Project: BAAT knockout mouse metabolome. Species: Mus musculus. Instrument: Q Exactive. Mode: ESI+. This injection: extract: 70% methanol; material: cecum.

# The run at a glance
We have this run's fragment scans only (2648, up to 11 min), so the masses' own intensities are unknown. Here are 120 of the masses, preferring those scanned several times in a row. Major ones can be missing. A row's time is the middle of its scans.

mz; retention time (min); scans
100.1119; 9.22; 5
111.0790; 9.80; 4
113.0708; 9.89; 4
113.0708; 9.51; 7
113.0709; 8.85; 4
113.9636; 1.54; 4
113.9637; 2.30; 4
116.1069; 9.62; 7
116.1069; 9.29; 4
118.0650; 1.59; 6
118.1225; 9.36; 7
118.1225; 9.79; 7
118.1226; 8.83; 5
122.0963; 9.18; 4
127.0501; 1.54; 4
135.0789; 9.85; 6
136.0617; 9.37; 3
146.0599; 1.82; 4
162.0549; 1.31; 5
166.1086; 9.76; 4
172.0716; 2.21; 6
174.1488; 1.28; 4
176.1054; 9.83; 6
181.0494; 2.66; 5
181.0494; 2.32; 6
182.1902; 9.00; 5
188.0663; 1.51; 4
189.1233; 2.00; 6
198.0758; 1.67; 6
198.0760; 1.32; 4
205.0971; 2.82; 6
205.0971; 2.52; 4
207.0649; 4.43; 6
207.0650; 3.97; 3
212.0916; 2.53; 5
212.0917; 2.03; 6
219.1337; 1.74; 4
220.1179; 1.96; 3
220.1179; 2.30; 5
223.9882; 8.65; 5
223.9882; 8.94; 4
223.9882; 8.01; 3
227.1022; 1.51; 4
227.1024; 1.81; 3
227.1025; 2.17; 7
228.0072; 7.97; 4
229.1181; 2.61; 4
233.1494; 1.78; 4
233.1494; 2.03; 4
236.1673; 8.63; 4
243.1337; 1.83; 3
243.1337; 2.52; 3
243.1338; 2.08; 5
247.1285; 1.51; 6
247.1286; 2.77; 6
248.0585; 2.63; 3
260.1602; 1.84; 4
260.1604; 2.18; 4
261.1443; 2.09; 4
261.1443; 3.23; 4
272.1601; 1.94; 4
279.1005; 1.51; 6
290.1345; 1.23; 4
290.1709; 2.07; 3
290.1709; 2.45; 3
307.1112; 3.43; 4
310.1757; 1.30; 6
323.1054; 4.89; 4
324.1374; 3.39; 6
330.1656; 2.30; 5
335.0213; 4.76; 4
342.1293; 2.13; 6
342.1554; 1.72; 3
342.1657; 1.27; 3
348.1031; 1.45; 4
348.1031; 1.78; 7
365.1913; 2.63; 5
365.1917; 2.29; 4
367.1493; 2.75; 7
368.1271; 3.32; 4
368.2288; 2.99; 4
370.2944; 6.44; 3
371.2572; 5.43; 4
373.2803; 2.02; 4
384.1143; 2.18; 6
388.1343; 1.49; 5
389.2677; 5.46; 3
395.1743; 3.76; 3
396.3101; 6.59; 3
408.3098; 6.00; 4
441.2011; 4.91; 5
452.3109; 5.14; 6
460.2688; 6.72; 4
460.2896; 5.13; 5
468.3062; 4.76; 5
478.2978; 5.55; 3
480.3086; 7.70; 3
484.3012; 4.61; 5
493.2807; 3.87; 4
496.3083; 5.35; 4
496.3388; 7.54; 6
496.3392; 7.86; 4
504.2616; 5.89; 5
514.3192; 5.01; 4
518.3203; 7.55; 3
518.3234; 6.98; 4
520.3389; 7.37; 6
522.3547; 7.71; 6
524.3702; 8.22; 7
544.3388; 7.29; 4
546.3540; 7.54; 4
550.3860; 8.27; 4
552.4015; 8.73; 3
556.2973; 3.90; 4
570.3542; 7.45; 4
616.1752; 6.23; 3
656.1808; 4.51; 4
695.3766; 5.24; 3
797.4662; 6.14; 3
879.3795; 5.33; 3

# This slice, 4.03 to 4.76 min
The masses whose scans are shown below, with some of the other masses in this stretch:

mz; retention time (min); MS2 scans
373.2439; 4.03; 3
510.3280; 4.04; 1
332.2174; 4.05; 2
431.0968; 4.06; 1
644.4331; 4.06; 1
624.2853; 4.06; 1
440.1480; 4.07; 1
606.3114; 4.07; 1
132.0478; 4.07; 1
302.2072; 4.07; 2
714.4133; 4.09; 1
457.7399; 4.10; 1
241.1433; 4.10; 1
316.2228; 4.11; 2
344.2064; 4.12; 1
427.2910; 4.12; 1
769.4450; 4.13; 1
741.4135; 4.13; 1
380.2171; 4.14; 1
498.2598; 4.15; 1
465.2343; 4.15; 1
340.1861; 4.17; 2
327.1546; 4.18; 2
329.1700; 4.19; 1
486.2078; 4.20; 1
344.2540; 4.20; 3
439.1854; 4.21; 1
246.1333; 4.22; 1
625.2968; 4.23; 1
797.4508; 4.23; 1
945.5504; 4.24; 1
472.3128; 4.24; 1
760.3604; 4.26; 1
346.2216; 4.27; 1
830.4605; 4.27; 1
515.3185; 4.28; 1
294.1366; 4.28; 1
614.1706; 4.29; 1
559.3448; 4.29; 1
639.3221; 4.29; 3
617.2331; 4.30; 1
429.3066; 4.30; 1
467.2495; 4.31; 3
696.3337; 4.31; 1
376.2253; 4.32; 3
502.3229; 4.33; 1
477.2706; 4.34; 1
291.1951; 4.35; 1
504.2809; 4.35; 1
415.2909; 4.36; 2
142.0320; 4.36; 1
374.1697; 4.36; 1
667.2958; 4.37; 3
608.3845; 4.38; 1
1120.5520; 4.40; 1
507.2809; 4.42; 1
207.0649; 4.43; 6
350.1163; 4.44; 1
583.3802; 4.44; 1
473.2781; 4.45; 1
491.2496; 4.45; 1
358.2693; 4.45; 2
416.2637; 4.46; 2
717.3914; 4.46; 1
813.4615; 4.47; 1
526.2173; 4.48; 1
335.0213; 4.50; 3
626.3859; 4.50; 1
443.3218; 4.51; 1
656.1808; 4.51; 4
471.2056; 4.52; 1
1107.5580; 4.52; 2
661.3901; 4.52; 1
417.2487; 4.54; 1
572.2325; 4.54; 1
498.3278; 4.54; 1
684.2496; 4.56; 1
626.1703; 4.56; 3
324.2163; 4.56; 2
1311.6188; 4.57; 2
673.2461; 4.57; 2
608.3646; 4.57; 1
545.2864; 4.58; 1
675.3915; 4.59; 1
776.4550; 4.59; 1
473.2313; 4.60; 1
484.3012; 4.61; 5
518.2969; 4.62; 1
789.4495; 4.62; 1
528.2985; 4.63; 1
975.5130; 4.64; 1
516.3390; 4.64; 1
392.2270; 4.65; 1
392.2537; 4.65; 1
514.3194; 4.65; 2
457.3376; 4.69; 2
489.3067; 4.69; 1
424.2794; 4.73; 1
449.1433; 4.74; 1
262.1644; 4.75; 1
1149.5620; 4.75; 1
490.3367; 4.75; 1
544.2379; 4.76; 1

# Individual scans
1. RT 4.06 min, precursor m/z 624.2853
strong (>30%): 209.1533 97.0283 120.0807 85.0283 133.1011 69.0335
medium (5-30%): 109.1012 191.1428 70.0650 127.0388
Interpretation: The ion is C27H46NO15+. (p = 0.98).
Fragment ions: 209.1533: C13H21O2+; 191.1428: C13H19O+; 133.1011: C10H13+; 127.0388: C6H7O3+; 109.1012: C8H13+; 97.0283: C5H5O2+; 85.0283: C4H5O2+; 69.0335: C4H5O+

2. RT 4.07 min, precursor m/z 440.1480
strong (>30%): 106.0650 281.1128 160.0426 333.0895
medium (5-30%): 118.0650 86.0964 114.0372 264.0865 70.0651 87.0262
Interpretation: C19H26N3O7S+; most likely C19H25N3O7S as [M+H]+. No structure assigned. (p = 0.74).
Fragment ions: 333.0895: C16H17N2O4S+; 281.1128: C13H17N2O5+; 264.0865: C13H14NO5+; 160.0426: C6H10NO2S+; 118.0650: C8H8N+; 114.0372: C5H8NS+; 106.0650: C7H8N+; 87.0262: C4H7S+; 86.0964: C5H12N+; 70.0651: C4H8N+

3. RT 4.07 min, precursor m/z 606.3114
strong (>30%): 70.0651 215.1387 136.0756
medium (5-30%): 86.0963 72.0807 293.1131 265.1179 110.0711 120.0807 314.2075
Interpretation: C29H44N5O9+; most likely C29H43N5O9 as [M+H]+. No structure assigned. (p = 0.95). Class: Polypeptides.
Fragment ions: 314.2075: C15H28N3O4+; 293.1131: C14H17N2O5+; 265.1179: C13H17N2O4+; 215.1387: C10H19N2O3+; 136.0756: C8H10NO+; 120.0807: C8H10N+; 110.0711: C5H8N3+; 86.0963: C5H12N+; 72.0807: C4H10N+; 70.0651: C4H8N+
Possible structures for C29H43N5O9 [M+H]+ (probability): CC(C)C(NC(=O)C1CCCN1C(=O)C(NC(=O)C(CCC(=O)O)NC(=O)C(N)Cc1ccc(O)cc1)C(C)C)C(=O)O (in silico): 0.20; something else: 0.80

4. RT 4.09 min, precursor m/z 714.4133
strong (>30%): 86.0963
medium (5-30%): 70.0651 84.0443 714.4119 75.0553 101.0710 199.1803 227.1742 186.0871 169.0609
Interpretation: Fragments with one fitting formula: 169.0609 C7H9N2O3+, 101.0710 C4H9N2O+, 86.0963 C5H12N+, 84.0443 C4H6NO+, 75.0553 C2H7N2O+, 70.0651 C4H8N+. Often a marker: 86.0963 (leucine or isoleucine immonium), 84.0443 (glutamate or glutamine fragment), 70.0651 (proline immonium); isomers are possible. Formula candidates: C31H56N9O10+, score 0.41. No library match.

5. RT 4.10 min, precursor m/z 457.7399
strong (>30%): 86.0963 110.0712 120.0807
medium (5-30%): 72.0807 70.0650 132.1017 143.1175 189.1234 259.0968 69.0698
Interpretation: Fragments with one fitting formula: 143.1175 C7H15N2O+, 132.1017 C6H14NO2+, 120.0807 C8H10N+, 110.0712 C5H8N3+, 86.0963 C5H12N+, 72.0807 C4H10N+, 70.0650 C4H8N+, 69.0698 C5H9+. Often a marker: 120.0807 (phenylalanine immonium), 110.0712 (histidine immonium), 86.0963 (leucine or isoleucine immonium); isomers are possible. No formula scored well. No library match.

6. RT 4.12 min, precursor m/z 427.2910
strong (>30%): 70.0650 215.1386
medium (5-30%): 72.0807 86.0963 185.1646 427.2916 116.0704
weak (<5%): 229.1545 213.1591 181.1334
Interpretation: C21H39N4O5+; most likely C21H38N4O5 as [M+H]+. No structure assigned. (p = 0.99). Class: Polypeptides.
Fragment ions: 427.2916: precursor; 229.1545: C11H21N2O3+; 215.1386: C10H19N2O3+; 213.1591: C11H21N2O2+; 185.1646: C10H21N2O+; 116.0704: C5H10NO2+; 86.0963: C5H12N+; 72.0807: C4H10N+; 70.0650: C4H8N+
Possible structures for C21H38N4O5 [M+H]+ (probability): CC(C)CC(NC(=O)C(N)C(C)C)C(=O)N1CCCC1C(=O)NC(C(=O)O)C(C)C: 0.15; CCC(C)C(NC(=O)C(N)C(C)C)C(=O)N1CCCC1C(=O)NC(C(=O)O)C(C)C (in silico): 0.07; something else: 0.78

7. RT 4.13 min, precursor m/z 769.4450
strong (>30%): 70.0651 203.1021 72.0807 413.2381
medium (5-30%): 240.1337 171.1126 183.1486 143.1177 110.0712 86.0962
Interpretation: C35H61N8O11+; most likely C35H60N8O11 as [M+H]+. No structure assigned. (p = 0.91). Class: Polypeptides.
Fragment ions: 240.1337: C11H18N3O3+; 203.1021: C8H15N2O4+; 183.1486: C10H19N2O+; 171.1126: C8H15N2O2+; 143.1177: C7H15N2O+; 110.0712: C5H8N3+; 86.0962: C5H12N+; 72.0807: C4H10N+; 70.0651: C4H8N+

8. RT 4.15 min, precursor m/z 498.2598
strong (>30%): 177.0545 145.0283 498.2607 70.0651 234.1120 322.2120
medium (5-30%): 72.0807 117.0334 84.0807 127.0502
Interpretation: [M+H]+ of C27H35N3O6; a weak lead is COc1cc(C=CC(=O)NCCCCN(CCCN)C(=O)C=Cc2ccc(O)c(OC)c2)ccc1O or something close to it. (p = 0.51).
Fragment ions: 498.2607: precursor; 322.2120: C17H28N3O3+; 234.1120: C13H16NO3+; 177.0545: C10H9O3+; 145.0283: C9H5O2+; 127.0502: C5H7N2O2+; 117.0334: C8H5O+; 84.0807: C5H10N+; 72.0807: C4H10N+; 70.0651: C4H8N+

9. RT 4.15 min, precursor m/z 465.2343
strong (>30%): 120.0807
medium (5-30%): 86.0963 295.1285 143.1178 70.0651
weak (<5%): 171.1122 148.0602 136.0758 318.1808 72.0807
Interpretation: C22H33N4O7+; most likely C22H32N4O7 as [M+H]+. No structure assigned. (p = 1.00). Class: Polypeptides.
Fragment ions: 318.1808: C17H24N3O3+; 295.1285: C14H19N2O5+; 171.1122: C8H15N2O2+; 148.0602: C5H10NO4+; 143.1178: C7H15N2O+; 136.0758: C8H10NO+; 120.0807: C8H10N+; 86.0963: C5H12N+; 70.0651: C4H8N+
Possible structures for C22H32N4O7 [M+H]+ (probability): CC(C)CC(NC(=O)CN)C(=O)NC(Cc1ccccc1)C(=O)NC(CCC(=O)O)C(=O)O (in silico): 0.16; CCC(C)C(NC(=O)CN)C(=O)NC(Cc1ccccc1)C(=O)NC(CCC(=O)O)C(=O)O (in silico): 0.04; something else: 0.80

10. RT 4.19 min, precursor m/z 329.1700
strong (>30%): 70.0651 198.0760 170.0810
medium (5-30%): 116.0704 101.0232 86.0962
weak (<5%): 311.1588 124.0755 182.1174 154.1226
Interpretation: C15H25N2O6+; most likely C15H24N2O6 as [M+H]+. No structure assigned. (p = 0.97). Class: Carboxylic acids and derivatives.
Fragment ions: 311.1588: C15H23N2O5+; 198.0760: C9H12NO4+; 170.0810: C8H12NO3+; 116.0704: C5H10NO2+; 101.0232: C4H5O3+; 86.0962: C5H12N+; 70.0651: C4H8N+

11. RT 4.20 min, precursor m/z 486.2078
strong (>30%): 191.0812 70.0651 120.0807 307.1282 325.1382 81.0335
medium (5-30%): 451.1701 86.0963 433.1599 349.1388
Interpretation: C21H32N3O10+; most likely C21H28N2O10 as [M+NH4]+. No structure assigned. (p = 0.73).
Fragment ions: 451.1701: C21H27N2O9+; 433.1599: C21H25N2O8+; 349.1388: C17H21N2O6+; 325.1382: C15H21N2O6+; 307.1282: C15H19N2O5+; 191.0812: C10H11N2O2+; 120.0807: C8H10N+; 86.0963: C5H12N+; 81.0335: C5H5O+; 70.0651: C4H8N+

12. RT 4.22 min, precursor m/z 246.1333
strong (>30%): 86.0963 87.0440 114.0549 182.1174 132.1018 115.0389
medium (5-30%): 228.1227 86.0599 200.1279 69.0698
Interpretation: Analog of 2-(3-carboxypropanoylamino)-3-methylpentanoic acid (CCC(C)C(NC(=O)CCC(=O)O)C(=O)O); mass difference +14.0157, +CH2. Formula C11H19NO5, [M+H]+. Reads as one more CH2 (methylated form or homolog). The link is tentative.
Fragment ions: 228.1227: C11H18NO4+; 200.1279: C10H18NO3+; 182.1174: C10H16NO2+; 132.1018: C6H14NO2+; 115.0389: C5H7O3+; 114.0549: C5H8NO2+; 87.0440: C4H7O2+; 86.0963: C5H12N+; 86.0599: C4H8NO+; 69.0698: C5H9+

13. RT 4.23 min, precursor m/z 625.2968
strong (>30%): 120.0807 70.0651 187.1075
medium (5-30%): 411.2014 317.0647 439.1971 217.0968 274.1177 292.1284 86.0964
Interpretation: C31H41N6O8+; most likely C31H40N6O8 as [M+H]+. No structure assigned. (p = 0.97).
Fragment ions: 439.1971: C23H27N4O5+; 317.0647: C16H13O7+; 292.1284: C14H18N3O4+; 274.1177: C14H16N3O3+; 217.0968: C12H13N2O2+; 187.1075: C8H15N2O3+; 120.0807: C8H10N+; 86.0964: C5H12N+; 70.0651: C4H8N+
Possible structures for C31H40N6O8 [M+H]+ (probability): CC(NC(=O)C1CCCN1C(=O)C(Cc1ccccc1)NC(=O)CNC(=O)C(CO)NC(=O)C(N)Cc1ccccc1)C(=O)O (in silico): 0.21; something else: 0.79

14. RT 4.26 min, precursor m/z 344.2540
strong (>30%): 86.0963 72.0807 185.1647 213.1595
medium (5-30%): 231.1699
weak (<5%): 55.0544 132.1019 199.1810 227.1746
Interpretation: C17H34N3O4+; most likely C17H33N3O4 as [M+H]+. No structure assigned. (p = 0.99). Class: Polypeptides.
Fragment ions: 231.1699: C11H23N2O3+; 213.1595: C11H21N2O2+; 185.1647: C10H21N2O+; 86.0963: C5H12N+; 72.0807: C4H10N+; 55.0544: C4H7+
Possible structures for C17H33N3O4 [M+H]+ (probability): Val-Ile-Ile, CCC(C)C(NC(=O)C(NC(=O)C(N)C(C)C)C(C)CC)C(=O)O: 0.06; Val-Ile-Leu, CCC(C)C(NC(=O)C(N)C(C)C)C(=O)NC(CC(C)C)C(=O)O: 0.04; Val-Leu-Ile, CCC(C)C(NC(=O)C(CC(C)C)NC(=O)C(N)C(C)C)C(=O)O: 0.03; something else: 0.87

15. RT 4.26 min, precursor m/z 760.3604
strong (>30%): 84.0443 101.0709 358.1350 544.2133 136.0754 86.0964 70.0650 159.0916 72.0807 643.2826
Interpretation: C34H50N9O11+; most likely C34H49N9O11 as [M+H]+. No structure assigned. (p = 0.92). Class: Polypeptides.
Fragment ions: 643.2826: C29H39N8O9+; 544.2133: C24H30N7O8+; 159.0916: C10H11N2+; 136.0754: C8H10NO+; 101.0709: C4H9N2O+; 86.0964: C5H12N+; 84.0443: C4H6NO+; 72.0807: C4H10N+; 70.0650: C4H8N+
Possible structures for C34H49N9O11 [M+H]+ (probability): CC(C)C(NC(=O)C(NC(=O)C(Cc1c[nH]c2ccccc12)NC(=O)C(CCC(N)=O)NC(=O)C(CC(=O)O)NC(=O)C(N)CC(N)=O)C(C)C)C(=O)O (in silico): 0.20; something else: 0.80

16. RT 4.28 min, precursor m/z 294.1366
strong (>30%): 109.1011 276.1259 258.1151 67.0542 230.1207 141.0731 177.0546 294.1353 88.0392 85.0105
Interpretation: C12H24NO5S+; most likely C12H23NO5S as [M+H]+. No structure assigned. (p = 0.98). Class: Carboxylic acids and derivatives.
Fragment ions: 294.1353: precursor; 276.1259: C12H22NO4S+; 258.1151: C12H20NO3S+; 230.1207: C11H20NO2S+; 141.0731: C8H13S+; 109.1011: C8H13+; 88.0392: C3H6NO2+; 85.0105: C4H5S+; 67.0542: C5H7+

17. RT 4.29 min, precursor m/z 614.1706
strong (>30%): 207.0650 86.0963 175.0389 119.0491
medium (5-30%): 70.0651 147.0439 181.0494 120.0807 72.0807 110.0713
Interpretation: The ion is C26H32NO16+. (p = 0.94).
Fragment ions: 207.0650: C11H11O4+; 181.0494: C9H9O4+; 175.0389: C10H7O3+; 147.0439: C9H7O2+; 119.0491: C8H7O+

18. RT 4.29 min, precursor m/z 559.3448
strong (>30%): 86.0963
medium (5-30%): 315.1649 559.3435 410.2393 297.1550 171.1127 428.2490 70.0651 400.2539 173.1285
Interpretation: C25H47N6O8+; most likely C25H46N6O8 as [M+H]+. No structure assigned. (p = 0.97). Class: Carboxylic acids and derivatives.
Fragment ions: 559.3435: precursor; 428.2490: C19H34N5O6+; 410.2393: C19H32N5O5+; 400.2539: C18H34N5O5+; 315.1649: C13H23N4O5+; 173.1285: C8H17N2O2+; 171.1127: C8H15N2O2+; 86.0963: C5H12N+; 70.0651: C4H8N+

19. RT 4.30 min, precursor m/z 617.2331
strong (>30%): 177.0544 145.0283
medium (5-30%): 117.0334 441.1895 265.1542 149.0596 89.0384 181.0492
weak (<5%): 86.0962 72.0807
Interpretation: C30H37N2O12+; most likely C30H36N2O12 as [M+H]+. No structure assigned. (p = 0.93).
Fragment ions: 441.1895: C25H29O7+; 265.1542: C14H21N2O3+; 181.0492: C9H9O4+; 177.0544: C10H9O3+; 149.0596: C9H9O2+; 145.0283: C9H5O2+; 117.0334: C8H5O+; 89.0384: C7H5+
Possible structures for C30H36N2O12 [M+H]+ (probability): COc1cc(C=CC(=O)NCCCCNC(=O)C=Cc2ccc(OC3OC(C(=O)O)C(O)C(O)C3O)c(OC)c2)ccc1O (in silico): 0.15; something else: 0.85

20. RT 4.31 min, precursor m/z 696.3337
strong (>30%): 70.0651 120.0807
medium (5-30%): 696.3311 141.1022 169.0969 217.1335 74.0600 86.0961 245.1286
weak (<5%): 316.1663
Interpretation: C34H46N7O9+; most likely C34H45N7O9 as [M+H]+. No structure assigned. (p = 0.97).
Fragment ions: 696.3311: precursor; 245.1286: C14H17N2O2+; 217.1335: C13H17N2O+; 169.0969: C8H13N2O2+; 141.1022: C7H13N2O+; 120.0807: C8H10N+; 86.0961: C5H12N+; 74.0600: C3H8NO+; 70.0651: C4H8N+
Possible structures for C34H45N7O9 [M+H]+ (probability): CC(N)C(=O)N1CCCC1C(=O)NC(Cc1ccccc1)C(=O)NC(C(=O)NC(CC(N)=O)C(=O)NC(Cc1ccccc1)C(=O)O)C(C)O (in silico): 0.11; something else: 0.89

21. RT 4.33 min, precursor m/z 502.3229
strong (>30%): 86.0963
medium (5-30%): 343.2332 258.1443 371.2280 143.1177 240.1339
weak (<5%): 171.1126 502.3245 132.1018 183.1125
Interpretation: C23H44N5O7+; most likely C23H43N5O7 as [M+H]+. No structure assigned. (p = 0.95).
Fragment ions: 502.3245: precursor; 371.2280: C17H31N4O5+; 343.2332: C16H31N4O4+; 258.1443: C11H20N3O4+; 240.1339: C11H18N3O3+; 171.1126: C8H15N2O2+; 143.1177: C7H15N2O+; 132.1018: C6H14NO2+; 86.0963: C5H12N+

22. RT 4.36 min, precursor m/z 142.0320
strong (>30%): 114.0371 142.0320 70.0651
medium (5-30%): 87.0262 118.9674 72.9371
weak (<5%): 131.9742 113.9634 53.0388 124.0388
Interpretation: Ion formula probably C6H8NOS+. (p = 0.53).
Fragment ions: 142.0320: precursor; 114.0371: C5H8NS+; 87.0262: C4H7S+; 70.0651: C4H8N+

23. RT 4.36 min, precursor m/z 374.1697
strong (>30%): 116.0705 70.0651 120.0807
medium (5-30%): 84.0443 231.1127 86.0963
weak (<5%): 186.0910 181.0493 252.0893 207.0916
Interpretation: [M+H]+ of C19H23N3O5; a weak lead is O=C1CCC(C(=O)NC(Cc2ccccc2)C(=O)N2CCCC2C(=O)O)N1 or something close to it. (p = 0.61).
Fragment ions: 231.1127: C13H15N2O2+; 186.0910: C12H12NO+; 120.0807: C8H10N+; 116.0705: C5H10NO2+; 86.0963: C5H12N+; 84.0443: C4H6NO+; 70.0651: C4H8N+

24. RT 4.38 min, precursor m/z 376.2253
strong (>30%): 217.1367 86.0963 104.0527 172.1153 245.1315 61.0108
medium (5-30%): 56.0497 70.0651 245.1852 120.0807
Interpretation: C17H34N3O4S+; most likely C17H33N3O4S as [M+H]+. No structure assigned. This scan alone may not settle the call. (p = 0.85).
Fragment ions: 245.1852: C12H25N2O3+; 245.1315: C11H21N2O2S+; 217.1367: C10H21N2OS+; 172.1153: C9H18NS+; 120.0807: C8H10N+; 104.0527: C4H10NS+; 86.0963: C5H12N+; 70.0651: C4H8N+; 61.0108: C2H5S+; 56.0497: C3H6N+

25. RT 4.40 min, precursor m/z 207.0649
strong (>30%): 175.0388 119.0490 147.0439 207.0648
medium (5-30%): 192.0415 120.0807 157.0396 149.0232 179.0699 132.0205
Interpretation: Formula only (level 4): ion C11H11O4+; adduct uncertain.
Fragment ions: 207.0648: precursor; 192.0415: C10H8O4+•; 179.0699: C10H11O3+; 175.0388: C10H7O3+; 149.0232: C8H5O3+; 147.0439: C9H7O2+; 119.0490: C8H7O+

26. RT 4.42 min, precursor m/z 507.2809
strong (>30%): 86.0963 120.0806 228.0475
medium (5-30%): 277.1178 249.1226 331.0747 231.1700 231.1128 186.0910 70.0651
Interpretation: C25H39N4O7+; most likely C25H38N4O7 as [M+H]+. No structure assigned. (p = 0.99).
Fragment ions: 277.1178: C14H17N2O4+; 249.1226: C13H17N2O3+; 231.1700: C11H23N2O3+; 231.1128: C13H15N2O2+; 186.0910: C12H12NO+; 120.0806: C8H10N+; 86.0963: C5H12N+; 70.0651: C4H8N+
Possible structures for C25H38N4O7 [M+H]+ (probability): CCC(C)C(NC(=O)C(Cc1ccccc1)NC(=O)C(N)CCC(=O)O)C(=O)NC(C(=O)O)C(C)C (in silico): 0.16; CC(C)CC(NC(=O)C(Cc1ccccc1)NC(=O)C(N)CCC(=O)O)C(=O)NC(C(=O)O)C(C)C (in silico): 0.04; something else: 0.80

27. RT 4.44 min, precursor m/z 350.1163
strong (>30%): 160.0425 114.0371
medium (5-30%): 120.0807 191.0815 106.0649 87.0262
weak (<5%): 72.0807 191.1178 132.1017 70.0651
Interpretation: C16H20N3O4S+; most likely C16H19N3O4S as [M+H]+. No structure assigned. (p = 0.96).
Fragment ions: 191.0815: C10H11N2O2+; 160.0425: C6H10NO2S+; 120.0807: C8H10N+; 114.0371: C5H8NS+; 106.0649: C7H8N+; 87.0262: C4H7S+

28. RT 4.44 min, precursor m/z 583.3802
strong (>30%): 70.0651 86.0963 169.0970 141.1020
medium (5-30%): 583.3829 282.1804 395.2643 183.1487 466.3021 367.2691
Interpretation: C28H51N6O7+; most likely C28H50N6O7 as [M+H]+. No structure assigned. (p = 0.99). Class: Polypeptides.
Fragment ions: 583.3829: precursor; 466.3021: C23H40N5O5+; 395.2643: C20H35N4O4+; 282.1804: C14H24N3O3+; 183.1487: C10H19N2O+; 169.0970: C8H13N2O2+; 141.1020: C7H13N2O+; 86.0963: C5H12N+; 70.0651: C4H8N+

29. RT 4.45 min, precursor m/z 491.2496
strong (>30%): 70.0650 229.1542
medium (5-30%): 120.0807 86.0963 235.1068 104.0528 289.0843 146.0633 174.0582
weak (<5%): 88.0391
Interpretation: C24H35N4O7+; most likely C24H34N4O7 as [M+H]+. No structure assigned. (p = 0.98).
Fragment ions: 235.1068: C12H15N2O3+; 229.1542: C11H21N2O3+; 120.0807: C8H10N+; 88.0391: C3H6NO2+; 86.0963: C5H12N+; 70.0650: C4H8N+
Possible structures for C24H34N4O7 [M+H]+ (probability): CCC(C)C(NC(=O)C1CCCN1C(=O)C(Cc1ccccc1)NC(=O)C(N)CC(=O)O)C(=O)O (in silico): 0.06; CC(C)CC(NC(=O)C1CCCN1C(=O)C(Cc1ccccc1)NC(=O)C(N)CC(=O)O)C(=O)O (in silico): 0.04; something else: 0.90

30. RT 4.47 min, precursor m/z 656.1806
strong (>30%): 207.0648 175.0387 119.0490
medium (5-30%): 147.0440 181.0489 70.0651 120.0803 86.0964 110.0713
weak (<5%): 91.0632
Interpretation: C28H34NO17+; most likely C28H30O17 as [M+NH4]+. No structure assigned. (p = 0.75).
Fragment ions: 207.0648: C11H11O4+; 181.0489: C9H9O4+; 175.0387: C10H7O3+; 147.0440: C9H7O2+; 119.0490: C8H7O+

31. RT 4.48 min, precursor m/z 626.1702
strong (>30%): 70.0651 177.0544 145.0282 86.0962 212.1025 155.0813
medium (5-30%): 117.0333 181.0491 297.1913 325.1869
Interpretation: Ion formula probably C27H32NO16+. (p = 0.80).
Fragment ions: 325.1869: C17H27NO5+•; 181.0491: C9H9O4+; 177.0544: C10H9O3+; 145.0282: C9H5O2+; 117.0333: C8H5O+

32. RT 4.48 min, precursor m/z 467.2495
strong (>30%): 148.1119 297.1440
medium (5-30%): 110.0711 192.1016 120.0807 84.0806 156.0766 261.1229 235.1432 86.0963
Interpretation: Ion formula probably C22H35N4O7+. (p = 0.74). Class: Carboxylic acids and derivatives.
Fragment ions: 297.1440: C14H21N2O5+; 261.1229: C14H17N2O3+; 235.1432: C13H19N2O2+; 192.1016: C11H14NO2+; 156.0766: C6H10N3O2+; 148.1119: C10H14N+; 120.0807: C8H10N+; 110.0711: C5H8N3+; 86.0963: C5H12N+; 84.0806: C5H10N+

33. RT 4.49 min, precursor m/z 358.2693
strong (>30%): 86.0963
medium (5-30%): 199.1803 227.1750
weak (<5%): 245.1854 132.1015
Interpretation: C18H36N3O4+; most likely C18H35N3O4 as [M+H]+. No structure assigned. (p = 0.99).
Fragment ions: 245.1854: C12H25N2O3+; 227.1750: C12H23N2O2+; 199.1803: C11H23N2O+; 86.0963: C5H12N+
Possible structures for C18H35N3O4 [M+H]+ (probability): Leu-leu-leu, CC(C)CC(N)C(=O)NC(CC(C)C)C(=O)NC(CC(C)C)C(=O)O: 0.15; Ile-Ile-Ile, CCC(C)C(N)C(=O)NC(C(=O)NC(C(=O)O)C(C)CC)C(C)CC: 0.04; something else: 0.81

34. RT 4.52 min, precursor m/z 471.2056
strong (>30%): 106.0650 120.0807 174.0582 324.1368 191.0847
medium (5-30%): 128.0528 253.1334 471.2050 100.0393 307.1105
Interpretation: C24H31N4O4S+; most likely C24H30N4O4S as [M+H]+. No structure assigned. (p = 0.96). Class: Carboxylic acids and derivatives.
Fragment ions: 471.2050: precursor; 174.0582: C7H12NO2S+; 128.0528: C6H10NS+; 120.0807: C8H10N+; 106.0650: C7H8N+; 100.0393: C4H6NO2+
Possible structures for C24H30N4O4S [M+H]+ (probability): CC1(C)SC(CNC(=O)C(NC(=O)C(N)Cc2ccccc2)c2ccccc2)NC1C(=O)O (in silico): 0.21; something else: 0.79

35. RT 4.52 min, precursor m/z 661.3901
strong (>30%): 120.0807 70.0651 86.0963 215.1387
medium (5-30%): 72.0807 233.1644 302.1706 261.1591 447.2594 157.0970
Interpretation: C33H53N6O8+; most likely C33H52N6O8 as [M+H]+. No structure assigned. (p = 0.97). Class: Polypeptides.
Fragment ions: 447.2594: C23H35N4O5+; 302.1706: C13H24N3O5+; 261.1591: C15H21N2O2+; 233.1644: C14H21N2O+; 215.1387: C10H19N2O3+; 157.0970: C7H13N2O2+; 120.0807: C8H10N+; 86.0963: C5H12N+; 72.0807: C4H10N+; 70.0651: C4H8N+
Possible structures for C33H52N6O8 [M+H]+ (probability): CC(C)CC(NC(=O)C(N)Cc1ccccc1)C(=O)NC(C(=O)NC(CO)C(=O)N1CCCC1C(=O)NC(C(=O)O)C(C)C)C(C)C (in silico): 0.14; something else: 0.86

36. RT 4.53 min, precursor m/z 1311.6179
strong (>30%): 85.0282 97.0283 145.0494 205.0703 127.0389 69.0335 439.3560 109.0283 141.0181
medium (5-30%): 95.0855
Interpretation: The ion is C61H99O30+. (p = 0.92).
Fragment ions: 439.3560: C30H47O2+; 205.0703: C8H13O6+; 145.0494: C6H9O4+; 141.0181: C6H5O4+; 127.0389: C6H7O3+; 109.0283: C6H5O2+; 97.0283: C5H5O2+; 95.0855: C7H11+; 85.0282: C4H5O2+; 69.0335: C4H5O+

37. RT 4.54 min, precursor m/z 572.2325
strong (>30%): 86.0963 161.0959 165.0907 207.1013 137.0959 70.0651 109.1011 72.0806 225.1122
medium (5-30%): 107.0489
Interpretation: The ion is C26H38NO13+. (p = 0.99).
Fragment ions: 225.1122: C12H17O4+; 207.1013: C12H15O3+; 165.0907: C10H13O2+; 161.0959: C11H13O+; 137.0959: C9H13O+; 109.1011: C8H13+; 107.0489: C7H7O+

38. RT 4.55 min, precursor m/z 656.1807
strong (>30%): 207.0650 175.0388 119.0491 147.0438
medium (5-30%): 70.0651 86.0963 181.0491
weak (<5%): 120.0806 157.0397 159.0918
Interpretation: C28H34NO17+; most likely C28H30O17 as [M+NH4]+. No structure assigned. (p = 0.75). Class: Organooxygen compounds.
Fragment ions: 207.0650: C11H11O4+; 181.0491: C9H9O4+; 175.0388: C10H7O3+; 147.0438: C9H7O2+; 119.0491: C8H7O+

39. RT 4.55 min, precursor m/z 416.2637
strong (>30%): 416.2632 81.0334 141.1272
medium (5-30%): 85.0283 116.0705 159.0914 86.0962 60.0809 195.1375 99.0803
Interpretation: C21H38NO7+; most likely C21H37NO7 as [M+H]+. No structure assigned. (p = 0.73).
Fragment ions: 416.2632: precursor; 195.1375: C12H19O2+; 141.1272: C9H17O+; 116.0705: C5H10NO2+; 99.0803: C6H11O+; 86.0962: C5H12N+; 85.0283: C4H5O2+; 81.0334: C5H5O+; 60.0809: C3H10N+

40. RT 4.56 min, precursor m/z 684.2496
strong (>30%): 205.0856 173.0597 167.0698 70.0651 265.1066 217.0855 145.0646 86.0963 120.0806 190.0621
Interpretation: The ion is C31H42NO16+. (p = 1.00). Class: Lignan glycosides.
Fragment ions: 265.1066: C14H17O5+; 217.0855: C13H13O3+; 205.0856: C12H13O3+; 190.0621: C11H10O3+•; 173.0597: C11H9O2+; 167.0698: C9H11O3+; 145.0646: C10H9O+

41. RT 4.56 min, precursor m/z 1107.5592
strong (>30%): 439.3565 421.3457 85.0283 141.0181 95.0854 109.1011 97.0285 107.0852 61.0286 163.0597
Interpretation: Fragments with one fitting formula: 141.0181 C6H5O4+, 109.1011 C8H13+, 107.0852 C8H11+, 97.0285 C5H5O2+, 95.0854 C7H11+, 85.0283 C4H5O2+, 61.0286 C2H5O2+. No formula scored well. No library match.

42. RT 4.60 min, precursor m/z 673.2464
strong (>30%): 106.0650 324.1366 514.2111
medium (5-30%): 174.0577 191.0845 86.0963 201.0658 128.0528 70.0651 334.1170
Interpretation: [M+H]+ of C31H40N6O7S2; a weak lead is CC1(C)SC(CNC(=O)C(NC(=O)C(NC(=O)C(N)c2ccccc2)C2NC(C(=O)O)C(C)(C)S2)c2ccccc2)NC1C(=O)O or something close to it. (p = 0.52). Class: Carboxylic acids and derivatives.
Fragment ions: 514.2111: C25H32N5O5S+; 174.0577: C7H12NO2S+; 128.0528: C6H10NS+; 106.0650: C7H8N+; 86.0963: C5H12N+; 70.0651: C4H8N+
Possible structures for C31H40N6O7S2 [M+H]+ (probability): CC1(C)SC(CNC(=O)C(NC(=O)C(NC(=O)C(N)c2ccccc2)C2NC(C(=O)O)C(C)(C)S2)c2ccccc2)NC1C(=O)O: 0.41; something else: 0.59

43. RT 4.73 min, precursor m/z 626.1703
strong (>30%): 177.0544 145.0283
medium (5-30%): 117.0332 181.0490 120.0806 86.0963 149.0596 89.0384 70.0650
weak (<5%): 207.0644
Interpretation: C27H32NO16+; most likely C27H28O16 as [M+NH4]+. No structure assigned. (p = 0.74).
Fragment ions: 207.0644: C11H11O4+; 181.0490: C9H9O4+; 177.0544: C10H9O3+; 149.0596: C9H9O2+; 145.0283: C9H5O2+; 117.0332: C8H5O+; 89.0384: C7H5+

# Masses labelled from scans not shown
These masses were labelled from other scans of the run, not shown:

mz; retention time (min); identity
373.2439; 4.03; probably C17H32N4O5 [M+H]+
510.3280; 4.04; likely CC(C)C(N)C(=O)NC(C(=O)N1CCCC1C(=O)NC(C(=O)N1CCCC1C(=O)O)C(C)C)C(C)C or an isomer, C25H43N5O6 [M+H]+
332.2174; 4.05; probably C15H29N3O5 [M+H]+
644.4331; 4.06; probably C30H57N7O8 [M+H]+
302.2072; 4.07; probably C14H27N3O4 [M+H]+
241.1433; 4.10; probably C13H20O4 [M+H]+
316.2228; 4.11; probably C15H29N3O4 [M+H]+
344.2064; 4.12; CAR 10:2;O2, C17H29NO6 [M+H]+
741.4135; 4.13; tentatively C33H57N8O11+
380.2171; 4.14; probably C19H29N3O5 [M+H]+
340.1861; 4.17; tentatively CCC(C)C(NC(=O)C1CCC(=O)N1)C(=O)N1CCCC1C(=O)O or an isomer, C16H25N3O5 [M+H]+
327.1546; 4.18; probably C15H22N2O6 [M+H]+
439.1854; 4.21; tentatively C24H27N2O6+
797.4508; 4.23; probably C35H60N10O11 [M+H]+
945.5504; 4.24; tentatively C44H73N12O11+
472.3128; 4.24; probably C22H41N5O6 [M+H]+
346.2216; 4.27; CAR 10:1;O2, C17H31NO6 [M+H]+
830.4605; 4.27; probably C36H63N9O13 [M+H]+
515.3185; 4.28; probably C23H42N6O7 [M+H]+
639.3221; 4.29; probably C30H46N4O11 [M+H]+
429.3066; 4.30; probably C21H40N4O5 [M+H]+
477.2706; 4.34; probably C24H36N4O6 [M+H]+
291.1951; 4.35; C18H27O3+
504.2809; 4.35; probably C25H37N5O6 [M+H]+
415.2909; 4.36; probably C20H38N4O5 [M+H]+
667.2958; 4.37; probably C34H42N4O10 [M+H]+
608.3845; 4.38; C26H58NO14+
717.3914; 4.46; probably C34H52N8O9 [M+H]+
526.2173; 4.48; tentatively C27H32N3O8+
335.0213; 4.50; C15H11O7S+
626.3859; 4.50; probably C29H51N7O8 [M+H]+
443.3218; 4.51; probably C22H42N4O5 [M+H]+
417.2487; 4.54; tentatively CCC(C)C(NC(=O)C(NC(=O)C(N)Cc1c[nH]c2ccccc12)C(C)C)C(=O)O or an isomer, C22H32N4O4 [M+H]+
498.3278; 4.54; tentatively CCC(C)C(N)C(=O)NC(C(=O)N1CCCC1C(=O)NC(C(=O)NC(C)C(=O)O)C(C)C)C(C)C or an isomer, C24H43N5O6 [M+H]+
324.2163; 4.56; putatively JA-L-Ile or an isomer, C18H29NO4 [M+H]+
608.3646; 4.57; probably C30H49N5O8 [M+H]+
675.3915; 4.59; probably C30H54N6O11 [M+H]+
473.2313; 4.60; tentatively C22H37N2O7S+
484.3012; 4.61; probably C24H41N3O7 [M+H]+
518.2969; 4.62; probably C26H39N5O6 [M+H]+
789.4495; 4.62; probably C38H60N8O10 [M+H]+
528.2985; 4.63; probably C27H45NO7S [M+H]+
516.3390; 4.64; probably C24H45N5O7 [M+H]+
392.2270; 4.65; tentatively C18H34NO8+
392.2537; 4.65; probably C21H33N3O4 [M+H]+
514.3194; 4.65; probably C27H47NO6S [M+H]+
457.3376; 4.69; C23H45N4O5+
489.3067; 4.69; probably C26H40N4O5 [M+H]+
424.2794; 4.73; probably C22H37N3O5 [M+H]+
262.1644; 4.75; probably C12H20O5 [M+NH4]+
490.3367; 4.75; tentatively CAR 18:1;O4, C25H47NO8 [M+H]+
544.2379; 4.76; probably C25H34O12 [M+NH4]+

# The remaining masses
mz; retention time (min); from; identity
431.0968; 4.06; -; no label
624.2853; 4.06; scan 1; C27H46NO15+
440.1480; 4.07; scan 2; probably C19H25N3O7S [M+H]+
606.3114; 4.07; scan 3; probably C29H43N5O9 [M+H]+
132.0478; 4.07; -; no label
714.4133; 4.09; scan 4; no label
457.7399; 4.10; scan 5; no label
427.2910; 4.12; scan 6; probably C21H38N4O5 [M+H]+
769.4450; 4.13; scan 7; probably C35H60N8O11 [M+H]+
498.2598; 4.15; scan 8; tentatively COc1cc(C=CC(=O)NCCCCN(CCCN)C(=O)C=Cc2ccc(O)c(OC)c2)ccc1O or an isomer, C27H35N3O6 [M+H]+
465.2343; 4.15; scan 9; probably C22H32N4O7 [M+H]+
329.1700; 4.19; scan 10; probably C15H24N2O6 [M+H]+
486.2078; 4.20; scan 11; probably C21H28N2O10 [M+NH4]+
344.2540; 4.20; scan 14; probably C17H33N3O4 [M+H]+
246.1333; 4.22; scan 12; probably C11H19NO5 [M+H]+
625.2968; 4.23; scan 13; probably C31H40N6O8 [M+H]+
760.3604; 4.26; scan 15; probably C34H49N9O11 [M+H]+
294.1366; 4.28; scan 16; probably C12H23NO5S [M+H]+
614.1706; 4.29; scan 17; C26H32NO16+
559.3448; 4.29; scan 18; probably C25H46N6O8 [M+H]+
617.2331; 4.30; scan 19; probably C30H36N2O12 [M+H]+
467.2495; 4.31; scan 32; tentatively C22H35N4O7+
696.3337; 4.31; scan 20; probably C34H45N7O9 [M+H]+
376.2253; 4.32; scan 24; probably C17H33N3O4S [M+H]+
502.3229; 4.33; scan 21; probably C23H43N5O7 [M+H]+
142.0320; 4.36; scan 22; tentatively C6H8NOS+
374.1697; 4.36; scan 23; tentatively O=C1CCC(C(=O)NC(Cc2ccccc2)C(=O)N2CCCC2C(=O)O)N1 or an isomer, C19H23N3O5 [M+H]+
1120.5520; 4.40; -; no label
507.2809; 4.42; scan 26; probably C25H38N4O7 [M+H]+
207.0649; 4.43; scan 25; C11H11O4+
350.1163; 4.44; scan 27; probably C16H19N3O4S [M+H]+
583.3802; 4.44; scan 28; probably C28H50N6O7 [M+H]+
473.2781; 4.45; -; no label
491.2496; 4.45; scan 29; probably C24H34N4O7 [M+H]+
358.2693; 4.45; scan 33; probably C18H35N3O4 [M+H]+
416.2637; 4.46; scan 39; probably C21H37NO7 [M+H]+
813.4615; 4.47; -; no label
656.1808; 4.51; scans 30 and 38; probably C28H30O17 [M+NH4]+
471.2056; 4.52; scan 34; probably C24H30N4O4S [M+H]+
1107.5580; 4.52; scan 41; no label
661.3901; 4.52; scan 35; probably C33H52N6O8 [M+H]+
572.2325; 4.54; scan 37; C26H38NO13+
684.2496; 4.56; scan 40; C31H42NO16+
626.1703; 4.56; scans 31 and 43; probably C27H28O16 [M+NH4]+
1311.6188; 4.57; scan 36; C61H99O30+
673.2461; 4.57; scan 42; tentatively CC1(C)SC(CNC(=O)C(NC(=O)C(NC(=O)C(N)c2ccccc2)C2NC(C(=O)O)C(C)(C)S2)c2ccccc2)NC1C(=O)O or an isomer, C31H40N6O7S2 [M+H]+
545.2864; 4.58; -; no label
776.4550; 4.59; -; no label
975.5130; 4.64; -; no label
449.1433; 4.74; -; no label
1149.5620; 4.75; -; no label